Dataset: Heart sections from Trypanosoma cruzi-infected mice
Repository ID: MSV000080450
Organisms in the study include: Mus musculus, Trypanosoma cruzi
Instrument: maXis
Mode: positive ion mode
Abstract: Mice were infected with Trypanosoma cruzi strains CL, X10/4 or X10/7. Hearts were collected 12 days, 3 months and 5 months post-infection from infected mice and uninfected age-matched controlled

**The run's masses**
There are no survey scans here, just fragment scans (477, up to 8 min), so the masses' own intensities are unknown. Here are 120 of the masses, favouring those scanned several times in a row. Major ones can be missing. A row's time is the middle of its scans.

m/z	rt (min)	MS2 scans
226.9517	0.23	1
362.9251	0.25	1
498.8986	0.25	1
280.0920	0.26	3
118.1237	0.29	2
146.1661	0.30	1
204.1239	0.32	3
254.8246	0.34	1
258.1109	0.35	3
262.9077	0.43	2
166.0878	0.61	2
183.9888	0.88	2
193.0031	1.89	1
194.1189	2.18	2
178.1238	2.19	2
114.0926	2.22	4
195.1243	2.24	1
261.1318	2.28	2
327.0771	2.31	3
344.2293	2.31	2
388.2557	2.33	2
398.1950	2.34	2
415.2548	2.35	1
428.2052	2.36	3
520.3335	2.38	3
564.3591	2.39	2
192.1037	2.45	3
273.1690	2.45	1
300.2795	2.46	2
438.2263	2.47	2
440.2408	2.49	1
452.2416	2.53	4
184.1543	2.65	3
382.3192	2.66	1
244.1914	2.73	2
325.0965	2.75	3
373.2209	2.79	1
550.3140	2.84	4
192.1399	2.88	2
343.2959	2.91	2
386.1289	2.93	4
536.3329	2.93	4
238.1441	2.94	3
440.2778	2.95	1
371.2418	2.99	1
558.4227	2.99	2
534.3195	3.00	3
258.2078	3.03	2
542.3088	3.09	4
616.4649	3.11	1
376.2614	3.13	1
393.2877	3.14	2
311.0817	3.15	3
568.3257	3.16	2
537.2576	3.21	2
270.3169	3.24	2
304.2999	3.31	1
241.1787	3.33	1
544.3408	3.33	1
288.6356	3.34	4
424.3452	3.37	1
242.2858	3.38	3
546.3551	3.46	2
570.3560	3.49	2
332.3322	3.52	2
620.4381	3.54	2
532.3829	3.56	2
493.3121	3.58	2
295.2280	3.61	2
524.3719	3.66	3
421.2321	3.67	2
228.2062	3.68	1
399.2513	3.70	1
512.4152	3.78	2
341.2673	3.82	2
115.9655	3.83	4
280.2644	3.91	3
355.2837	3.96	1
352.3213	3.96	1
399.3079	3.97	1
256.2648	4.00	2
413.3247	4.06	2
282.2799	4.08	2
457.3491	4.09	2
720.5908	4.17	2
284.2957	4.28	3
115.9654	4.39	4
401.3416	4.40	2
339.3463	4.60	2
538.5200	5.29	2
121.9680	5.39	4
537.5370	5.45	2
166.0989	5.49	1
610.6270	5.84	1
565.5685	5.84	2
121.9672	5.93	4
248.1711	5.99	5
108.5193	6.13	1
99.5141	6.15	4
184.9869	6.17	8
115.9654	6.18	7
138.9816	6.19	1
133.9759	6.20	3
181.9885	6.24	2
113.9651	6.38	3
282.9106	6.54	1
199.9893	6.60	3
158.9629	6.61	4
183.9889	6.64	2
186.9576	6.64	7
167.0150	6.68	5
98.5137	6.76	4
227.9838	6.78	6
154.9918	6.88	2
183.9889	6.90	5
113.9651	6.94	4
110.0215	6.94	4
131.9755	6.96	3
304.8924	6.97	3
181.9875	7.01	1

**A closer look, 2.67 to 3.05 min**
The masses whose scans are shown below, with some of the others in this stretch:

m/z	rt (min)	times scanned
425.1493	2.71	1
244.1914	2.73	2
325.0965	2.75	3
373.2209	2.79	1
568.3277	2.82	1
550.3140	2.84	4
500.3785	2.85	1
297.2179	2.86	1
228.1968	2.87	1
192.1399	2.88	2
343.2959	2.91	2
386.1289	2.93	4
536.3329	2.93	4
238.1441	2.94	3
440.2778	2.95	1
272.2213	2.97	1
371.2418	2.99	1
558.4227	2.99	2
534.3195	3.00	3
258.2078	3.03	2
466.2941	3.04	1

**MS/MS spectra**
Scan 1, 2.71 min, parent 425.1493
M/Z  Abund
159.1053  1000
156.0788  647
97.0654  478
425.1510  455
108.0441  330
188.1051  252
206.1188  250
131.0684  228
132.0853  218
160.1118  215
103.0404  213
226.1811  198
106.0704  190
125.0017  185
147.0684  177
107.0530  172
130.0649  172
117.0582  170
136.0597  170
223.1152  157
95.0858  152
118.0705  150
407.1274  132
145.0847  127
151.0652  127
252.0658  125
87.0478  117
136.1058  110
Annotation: Ranked ion formulas (unconfirmed): C18H25N4O6S+, score 0.09.

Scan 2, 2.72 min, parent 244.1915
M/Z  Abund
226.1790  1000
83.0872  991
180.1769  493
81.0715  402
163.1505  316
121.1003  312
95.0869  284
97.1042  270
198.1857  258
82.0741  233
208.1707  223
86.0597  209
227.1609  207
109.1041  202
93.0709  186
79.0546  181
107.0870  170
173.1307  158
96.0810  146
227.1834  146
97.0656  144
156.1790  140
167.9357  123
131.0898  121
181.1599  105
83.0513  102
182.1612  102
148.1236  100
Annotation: C13H26NO3+; most likely C13H25NO3 as [M+H]+. No structure assigned. Estimated probability 0.91. Likely class: Fatty Acyls.
Possible structures for C13H25NO3 [M+H]+ (probability):
13-amino-13-oxotridecanoic acid, NC(=O)CCCCCCCCCCCC(=O)O (in silico): 21%
something else: 79%
Peaks:
208.1707 = C13H22NO+ loss of 2 H2O
198.1857 = C12H24NO+ loss of CH2O2
181.1599 = C12H21O+ loss of CH5NO2
180.1769 = C12H22N+ loss of CH2O2 + H2O
163.1505 = C12H19+
107.0870 = C8H11+
97.0656 = C6H9O+ loss of C7H17NO2
96.0810 = C6H10N+ loss of C7H16O3
95.0869 = C7H11+ loss of C6H15NO3
93.0709 = C7H9+
86.0597 = C4H8NO+ loss of C9H18O2
83.0872 = C6H11+ loss of C7H15NO3
83.0513 = C5H7O+ loss of C8H19NO2
81.0715 = C6H9+ loss of C7H17NO3
79.0546 = C6H7+

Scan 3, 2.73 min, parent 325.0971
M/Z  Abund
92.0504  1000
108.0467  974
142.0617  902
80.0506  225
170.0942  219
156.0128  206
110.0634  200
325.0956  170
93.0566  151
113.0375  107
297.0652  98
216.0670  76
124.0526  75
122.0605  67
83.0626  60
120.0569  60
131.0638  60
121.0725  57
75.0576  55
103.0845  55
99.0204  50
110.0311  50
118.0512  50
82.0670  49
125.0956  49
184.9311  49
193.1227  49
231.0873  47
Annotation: C13H17N4O4S+; most likely C13H16N4O4S as [M+H]+. No structure assigned. Estimated probability 0.96. Likely class: Benzene and substituted derivatives.
Possible structures for C13H16N4O4S [M+H]+ (probability):
CCOc1cc(NS(=O)(=O)c2ccc(N)cc2)nc(OC)n1 (in silico): 15%
CCOc1nc(NS(=O)(=O)c2ccc(N)cc2)cc(OC)n1 (in silico): 5%
something else: 80%
Peaks:
216.0670 = C12H10NO3+ loss of CH7N3OS
170.0942 = C7H12N3O2+ loss of C6H5NO2S
156.0128 = C6H6NO2S+ loss of C7H11N3O2
142.0617 = C5H8N3O2+ loss of C8H9NO2S
131.0638 = C5H11N2S+ loss of C8H6N2O4
124.0526 = C5H6N3O+
122.0605 = C7H8NO+
120.0569 = C6H6N3+
118.0512 = C4H8NO3+
108.0467 = C6H6NO+
99.0204 = C3H3N2O2+
92.0504 = C6H6N+
83.0626 = C4H7N2+
82.0670 = C5H8N+
80.0506 = C5H6N+
75.0576 = C2H7N2O+

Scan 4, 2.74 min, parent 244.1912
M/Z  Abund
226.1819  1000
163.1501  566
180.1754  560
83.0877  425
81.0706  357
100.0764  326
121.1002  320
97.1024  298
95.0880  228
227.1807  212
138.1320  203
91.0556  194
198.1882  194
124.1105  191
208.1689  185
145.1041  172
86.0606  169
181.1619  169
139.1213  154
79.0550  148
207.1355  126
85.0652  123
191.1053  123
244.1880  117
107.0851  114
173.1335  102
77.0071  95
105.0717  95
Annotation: C13H26NO3+; most likely C13H25NO3 as [M+H]+. No structure assigned. Estimated probability 0.93. Likely class: Fatty Acyls.
Possible structures for C13H25NO3 [M+H]+ (probability):
13-amino-13-oxotridecanoic acid, NC(=O)CCCCCCCCCCCC(=O)O (in silico): 21%
something else: 79%
Peaks:
226.1819 = C13H24NO2+ loss of H2O
198.1882 = C12H24NO+ loss of CH2O2
181.1619 = C12H21O+ loss of CH5NO2
180.1754 = C12H22N+ loss of CH2O2 + H2O
173.1335 = C13H17+
163.1501 = C12H19+
145.1041 = C11H13+
107.0851 = C8H11+
105.0717 = C8H9+
100.0764 = C5H10NO+ loss of C8H16O2
97.1024 = C7H13+ loss of C6H13NO3
95.0880 = C7H11+ loss of C6H15NO3
91.0556 = C7H7+
86.0606 = C4H8NO+ loss of C9H18O2
85.0652 = C5H9O+ loss of C8H17NO2
83.0877 = C6H11+ loss of C7H15NO3
81.0706 = C6H9+ loss of C7H17NO3
79.0550 = C6H7+

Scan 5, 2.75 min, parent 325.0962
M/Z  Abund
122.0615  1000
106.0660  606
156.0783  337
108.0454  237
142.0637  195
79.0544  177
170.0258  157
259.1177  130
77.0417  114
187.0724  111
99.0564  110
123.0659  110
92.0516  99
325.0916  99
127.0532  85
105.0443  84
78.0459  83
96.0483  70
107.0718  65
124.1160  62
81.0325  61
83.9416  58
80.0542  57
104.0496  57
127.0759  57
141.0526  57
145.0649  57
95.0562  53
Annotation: C13H17N4O4S+; most likely C13H16N4O4S as [M+H]+. No structure assigned. Estimated probability 0.80.
Peaks:
187.0724 = C7H11N2O4+ loss of C6H6N2S
156.0783 = C6H10N3O2+ loss of C7H7NO2S
142.0637 = C5H8N3O2+ loss of C8H9NO2S
127.0759 = C7H11O2+ loss of C6H6N4O2S
127.0532 = C5H7N2O2+ loss of C8H10N2O2S
122.0615 = C7H8NO+
108.0454 = C6H6NO+
106.0660 = C7H8N+
105.0443 = C6H5N2+
104.0496 = C7H6N+
99.0564 = C4H7N2O+
92.0516 = C6H6N+
79.0544 = C6H7+
77.0417 = C3H9S+

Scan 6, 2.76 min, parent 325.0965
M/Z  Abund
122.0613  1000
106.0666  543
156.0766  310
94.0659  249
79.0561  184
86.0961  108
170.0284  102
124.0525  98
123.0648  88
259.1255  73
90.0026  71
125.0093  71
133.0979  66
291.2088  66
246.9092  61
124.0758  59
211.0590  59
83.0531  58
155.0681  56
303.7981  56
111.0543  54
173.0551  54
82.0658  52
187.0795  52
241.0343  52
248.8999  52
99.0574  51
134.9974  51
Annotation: C13H17N4O4S+; most likely C13H16N4O4S as [M+H]+. No structure assigned. Estimated probability 0.72.
Peaks:
170.0284 = C7H8NO2S+ loss of C6H9N3O2
133.0979 = C5H13N2O2+ loss of C8H4N2O2S
124.0525 = C5H6N3O+
122.0613 = C7H8NO+
106.0666 = C7H8N+
99.0574 = C4H7N2O+
94.0659 = C6H8N+
90.0026 = C2H4NOS+
86.0961 = C5H12N+
82.0658 = C5H8N+
79.0561 = C6H7+

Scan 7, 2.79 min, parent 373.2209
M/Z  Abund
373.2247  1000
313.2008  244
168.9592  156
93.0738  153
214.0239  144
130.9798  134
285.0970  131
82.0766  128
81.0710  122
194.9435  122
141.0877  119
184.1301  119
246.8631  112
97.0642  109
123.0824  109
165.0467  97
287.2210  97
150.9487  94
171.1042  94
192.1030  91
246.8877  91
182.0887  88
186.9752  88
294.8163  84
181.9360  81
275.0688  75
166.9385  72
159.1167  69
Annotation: Mass differences fit C2H4O2 to 313.2008, C3H2O3 to 287.2210. By mass alone: 81.0710 C6H9+.

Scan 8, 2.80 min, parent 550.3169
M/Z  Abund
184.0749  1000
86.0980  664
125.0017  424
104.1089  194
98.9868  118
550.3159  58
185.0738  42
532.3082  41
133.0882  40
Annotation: The ion is C26H49NO9P+. Estimated probability 0.93. Likely class: Glycerophospholipids.
Peaks:
550.3159 = precursor
532.3082 = C26H47NO8P+ loss of H2O
184.0749 = C5H15NO4P+
133.0882 = C6H13O3+
125.0017 = C2H6O4P+
104.1089 = C5H14NO+
98.9868 = H4O4P+
86.0980 = C5H12N+

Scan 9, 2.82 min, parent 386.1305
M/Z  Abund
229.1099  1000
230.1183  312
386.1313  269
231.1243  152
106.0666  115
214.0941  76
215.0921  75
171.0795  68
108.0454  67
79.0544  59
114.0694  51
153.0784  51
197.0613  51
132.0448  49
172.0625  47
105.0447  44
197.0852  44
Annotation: Tentative composition C18H20N5O3S+. Estimated probability 0.53.
Possible structures for C18H19N5O3S [M+H]+ (probability):
COc1ccc(C)c(Nc2nccnc2NS(=O)(=O)c2cccc(N)c2)c1: 13%
something else: 87%
Peaks:
386.1313 = precursor
229.1099 = C12H13N4O+ loss of C6H7NO2S
215.0921 = C14H15S+ loss of C4H5N5O3
197.0852 = C11H9N4+ loss of C7H11NO3S
197.0613 = C13H9O2+ loss of C5H11N5OS
172.0625 = C8H6N5+
171.0795 = C7H11N2O3+
153.0784 = C6H9N4O+
132.0448 = C8H6NO+
108.0454 = C6H6NO+
106.0666 = C7H8N+
105.0447 = C6H5N2+
79.0544 = C6H7+

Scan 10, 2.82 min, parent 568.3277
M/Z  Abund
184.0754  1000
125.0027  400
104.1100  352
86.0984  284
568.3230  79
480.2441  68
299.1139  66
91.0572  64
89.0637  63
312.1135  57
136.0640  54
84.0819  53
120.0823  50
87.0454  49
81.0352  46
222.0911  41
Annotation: A weak lead: PC 18:1;O2, C26H50NO10P, [M+H]+. Estimated probability 0.58.
Peaks:
480.2441 = C21H39NO9P+ loss of C5H12O
312.1135 = C14H18NO7+
299.1139 = C14H19O7+
222.0911 = C8H17NO4P+
184.0754 = C5H15NO4P+
125.0027 = C2H6O4P+
120.0823 = C8H10N+
87.0454 = C4H7O2+
86.0984 = C5H12N+
84.0819 = C5H10N+
81.0352 = C5H5O+

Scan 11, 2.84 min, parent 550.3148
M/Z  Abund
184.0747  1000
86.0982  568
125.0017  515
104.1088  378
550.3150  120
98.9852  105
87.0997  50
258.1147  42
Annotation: Appears at about the same time as scan 10, and together they fit one molecule, C26H50NO10P, as [M+H]+ there and [M+H-H2O]+ here. The ion is then C26H49NO9P+.
Peaks:
550.3150 = precursor
184.0747 = C5H15NO4P+
125.0017 = C2H6O4P+
104.1088 = C5H14NO+
98.9852 = H4O4P+
86.0982 = C5H12N+

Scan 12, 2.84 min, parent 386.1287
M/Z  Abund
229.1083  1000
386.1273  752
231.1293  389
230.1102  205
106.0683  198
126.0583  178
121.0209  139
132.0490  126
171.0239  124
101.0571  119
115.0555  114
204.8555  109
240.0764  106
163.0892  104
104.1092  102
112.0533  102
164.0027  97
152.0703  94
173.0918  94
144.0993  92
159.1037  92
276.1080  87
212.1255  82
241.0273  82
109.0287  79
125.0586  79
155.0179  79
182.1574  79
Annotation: By mass alone: 104.1092 C5H14NO+.

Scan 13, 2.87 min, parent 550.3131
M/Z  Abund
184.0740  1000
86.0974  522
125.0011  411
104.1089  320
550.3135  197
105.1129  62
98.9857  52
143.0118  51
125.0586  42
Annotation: Elutes with scan 10, and together they fit one molecule, C26H50NO10P, as [M+H]+ there and [M+H-H2O]+ here. That would make the ion C26H49NO9P+.
Peaks:
550.3135 = precursor
184.0740 = C5H15NO4P+
143.0118 = C2H8O5P+
125.0011 = C2H6O4P+
104.1089 = C5H14NO+
98.9857 = H4O4P+
86.0974 = C5H12N+

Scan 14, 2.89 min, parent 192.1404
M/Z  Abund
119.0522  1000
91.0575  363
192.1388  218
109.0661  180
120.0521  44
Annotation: The ion is C12H18NO+. A better scan would help confirm this. Much of the strong signal is not assigned to this ion.

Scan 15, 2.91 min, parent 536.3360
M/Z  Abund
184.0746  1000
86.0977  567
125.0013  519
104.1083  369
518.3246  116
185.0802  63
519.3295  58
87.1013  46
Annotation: C26H51NO8P+; most likely C26H50NO8P as [M+H]+. No structure assigned. Estimated probability 0.99. Likely class: Glycerophospholipids.
Peaks:
518.3246 = C26H49NO7P+ loss of H2O
184.0746 = C5H15NO4P+
125.0013 = C2H6O4P+
104.1083 = C5H14NO+
86.0977 = C5H12N+

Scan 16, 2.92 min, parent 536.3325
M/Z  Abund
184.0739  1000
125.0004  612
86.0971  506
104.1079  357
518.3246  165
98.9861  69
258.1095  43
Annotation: C26H51NO8P+; most likely C26H50NO8P as [M+H]+. No structure assigned. Estimated probability 0.99. Likely class: Glycerophospholipids.
Peaks:
518.3246 = C26H49NO7P+ loss of H2O
184.0739 = C5H15NO4P+
125.0004 = C2H6O4P+
104.1079 = C5H14NO+
98.9861 = H4O4P+
86.0971 = C5H12N+

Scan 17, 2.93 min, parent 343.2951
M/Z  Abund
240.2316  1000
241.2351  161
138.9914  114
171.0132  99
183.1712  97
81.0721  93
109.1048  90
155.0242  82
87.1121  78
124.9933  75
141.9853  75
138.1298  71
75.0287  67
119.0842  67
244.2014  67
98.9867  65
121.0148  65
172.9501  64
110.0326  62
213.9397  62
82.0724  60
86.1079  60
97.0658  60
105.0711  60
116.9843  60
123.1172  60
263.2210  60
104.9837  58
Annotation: Tentative composition C19H39N2O3+.

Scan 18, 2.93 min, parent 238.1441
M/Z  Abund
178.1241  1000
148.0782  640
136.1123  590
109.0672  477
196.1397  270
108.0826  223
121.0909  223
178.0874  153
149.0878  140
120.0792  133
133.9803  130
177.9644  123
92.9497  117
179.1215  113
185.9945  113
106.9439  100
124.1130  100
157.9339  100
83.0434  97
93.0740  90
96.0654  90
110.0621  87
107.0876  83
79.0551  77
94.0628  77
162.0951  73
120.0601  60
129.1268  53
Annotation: Tentative composition C13H20NO3+. Estimated probability 0.80.
Peaks:
178.1241 = C11H16NO+ loss of C2H4O2
178.0874 = C10H12NO2+ loss of C3H8O
148.0782 = C9H10NO+ loss of C4H10O2
136.1123 = C9H14N+ loss of C4H6O3
124.1130 = C8H14N+ loss of C5H6O3
110.0621 = C6H8NO+ loss of C7H12O2
109.0672 = C7H9O+ loss of C6H11NO2
108.0826 = C7H10N+ loss of C6H10O3
107.0876 = C8H11+ loss of C5H9NO3
79.0551 = C6H7+ loss of C7H13NO3

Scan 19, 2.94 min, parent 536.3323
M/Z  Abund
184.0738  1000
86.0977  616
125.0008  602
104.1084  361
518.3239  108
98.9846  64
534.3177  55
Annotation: C26H51NO8P+; most likely C26H50NO8P as [M+H]+. No structure assigned. Estimated probability 0.99. Likely class: Glycerophospholipids.
Peaks:
184.0738 = C5H15NO4P+
125.0008 = C2H6O4P+
104.1084 = C5H14NO+
98.9846 = H4O4P+
86.0977 = C5H12N+

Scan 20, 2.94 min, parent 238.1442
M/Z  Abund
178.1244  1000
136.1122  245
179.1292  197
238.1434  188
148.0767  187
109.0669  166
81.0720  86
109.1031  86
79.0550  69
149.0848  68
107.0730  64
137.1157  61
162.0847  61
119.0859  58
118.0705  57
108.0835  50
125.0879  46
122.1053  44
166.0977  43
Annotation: C13H20NO3+; most likely C13H19NO3 as [M+H]+. No structure assigned. Estimated probability 0.83.
Peaks:
178.1244 = C11H16NO+ loss of C2H4O2
148.0767 = C9H10NO+ loss of C4H10O2
136.1122 = C9H14N+ loss of C4H6O3
119.0859 = C9H11+ loss of C4H9NO3
109.1031 = C8H13+ loss of C5H7NO3
109.0669 = C7H9O+ loss of C6H11NO2
108.0835 = C7H10N+ loss of C6H10O3
107.0730 = C4H11O3+ loss of C9H9N
81.0720 = C6H9+ loss of C7H11NO3
79.0550 = C6H7+ loss of C7H13NO3

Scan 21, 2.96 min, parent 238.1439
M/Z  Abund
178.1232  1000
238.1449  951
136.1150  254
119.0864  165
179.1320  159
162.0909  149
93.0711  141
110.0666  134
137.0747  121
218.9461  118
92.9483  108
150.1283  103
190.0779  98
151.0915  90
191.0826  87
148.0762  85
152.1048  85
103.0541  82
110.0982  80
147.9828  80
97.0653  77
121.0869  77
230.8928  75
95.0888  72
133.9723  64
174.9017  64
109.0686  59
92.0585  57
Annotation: Tentative composition C13H20NO3+. Estimated probability 0.52.
Peaks:
238.1449 = precursor
178.1232 = C11H16NO+ loss of C2H4O2
150.1283 = C10H16N+ loss of C3H4O3
148.0762 = C9H10NO+ loss of C4H10O2
136.1150 = C9H14N+ loss of C4H6O3
121.0869 = C5H13O3+ loss of C8H7N
119.0864 = C9H11+ loss of C4H9NO3
110.0982 = C7H12N+ loss of C6H8O3
103.0541 = C8H7+ loss of C5H13NO3
97.0653 = C6H9O+ loss of C7H11NO2
93.0711 = C7H9+ loss of C6H11NO3

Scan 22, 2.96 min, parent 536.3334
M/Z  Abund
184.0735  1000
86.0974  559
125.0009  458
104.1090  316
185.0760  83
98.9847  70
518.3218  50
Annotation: C26H51NO8P+; most likely C26H50NO8P as [M+H]+. No structure assigned. Estimated probability 0.99. Likely class: Glycerophospholipids.
Peaks:
184.0735 = C5H15NO4P+
125.0009 = C2H6O4P+
104.1090 = C5H14NO+
98.9847 = H4O4P+
86.0974 = C5H12N+

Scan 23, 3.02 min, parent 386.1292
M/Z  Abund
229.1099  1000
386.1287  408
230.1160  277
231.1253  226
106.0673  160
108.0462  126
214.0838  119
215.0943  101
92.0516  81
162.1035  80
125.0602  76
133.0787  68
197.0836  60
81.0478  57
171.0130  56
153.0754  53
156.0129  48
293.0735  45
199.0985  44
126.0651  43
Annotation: C18H20N5O3S+; most likely C18H19N5O3S as [M+H]+. No structure assigned. Estimated probability 0.97.
Possible structures for C18H19N5O3S [M+H]+ (probability):
COc1cc(NS(=O)(=O)c2ccc(N)cc2)nc(N(C)c2ccccc2)n1 (in silico): 10%
something else: 90%
Peaks:
386.1287 = precursor
293.0735 = C12H13N4O3S+ loss of C6H7N
231.1253 = C12H15N4O+ loss of C6H5NO2S
229.1099 = C12H13N4O+ loss of C6H7NO2S
215.0943 = C11H11N4O+ loss of C7H9NO2S
199.0985 = C11H11N4+ loss of C7H9NO3S
197.0836 = C11H9N4+ loss of C7H11NO3S
171.0130 = C7H7O3S+
162.1035 = C9H12N3+
156.0129 = C6H6NO2S+
153.0754 = C9H13S+
133.0787 = C8H9N2+
125.0602 = C7H9O2+
108.0462 = C6H6NO+
106.0673 = C7H8N+
92.0516 = C6H6N+

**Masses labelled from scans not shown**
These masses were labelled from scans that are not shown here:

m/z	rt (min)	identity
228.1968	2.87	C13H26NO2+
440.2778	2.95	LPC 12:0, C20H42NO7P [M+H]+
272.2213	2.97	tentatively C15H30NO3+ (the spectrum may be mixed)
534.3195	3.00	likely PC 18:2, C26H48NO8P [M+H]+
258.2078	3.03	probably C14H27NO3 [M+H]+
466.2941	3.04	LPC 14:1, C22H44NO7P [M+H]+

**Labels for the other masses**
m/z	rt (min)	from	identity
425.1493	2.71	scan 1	unknown
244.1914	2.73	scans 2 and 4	probably C13H25NO3 [M+H]+
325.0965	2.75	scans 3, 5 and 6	probably C13H16N4O4S [M+H]+
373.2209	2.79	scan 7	unknown
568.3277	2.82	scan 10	tentatively PC 18:1;O2, C26H50NO10P [M+H]+
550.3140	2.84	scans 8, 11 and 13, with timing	probably [M+H-H2O]+ of the molecule that gives 568.3277 (tentatively PC 18:1;O2)
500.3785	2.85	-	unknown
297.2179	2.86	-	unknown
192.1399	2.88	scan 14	probably C12H18NO+ (the spectrum may be mixed)
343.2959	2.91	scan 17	tentatively C19H39N2O3+
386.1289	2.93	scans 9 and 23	probably C18H19N5O3S [M+H]+
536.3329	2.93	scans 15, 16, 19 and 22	probably C26H50NO8P [M+H]+
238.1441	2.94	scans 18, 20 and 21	probably C13H19NO3 [M+H]+
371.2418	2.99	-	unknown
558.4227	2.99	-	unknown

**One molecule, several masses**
- At 2.82 min, 2 masses probably come from one molecule, tentatively PC 18:1;O2 (C26H50NO10P): 568.3277 [M+H]+ and 550.3140 [M+H-H2O]+.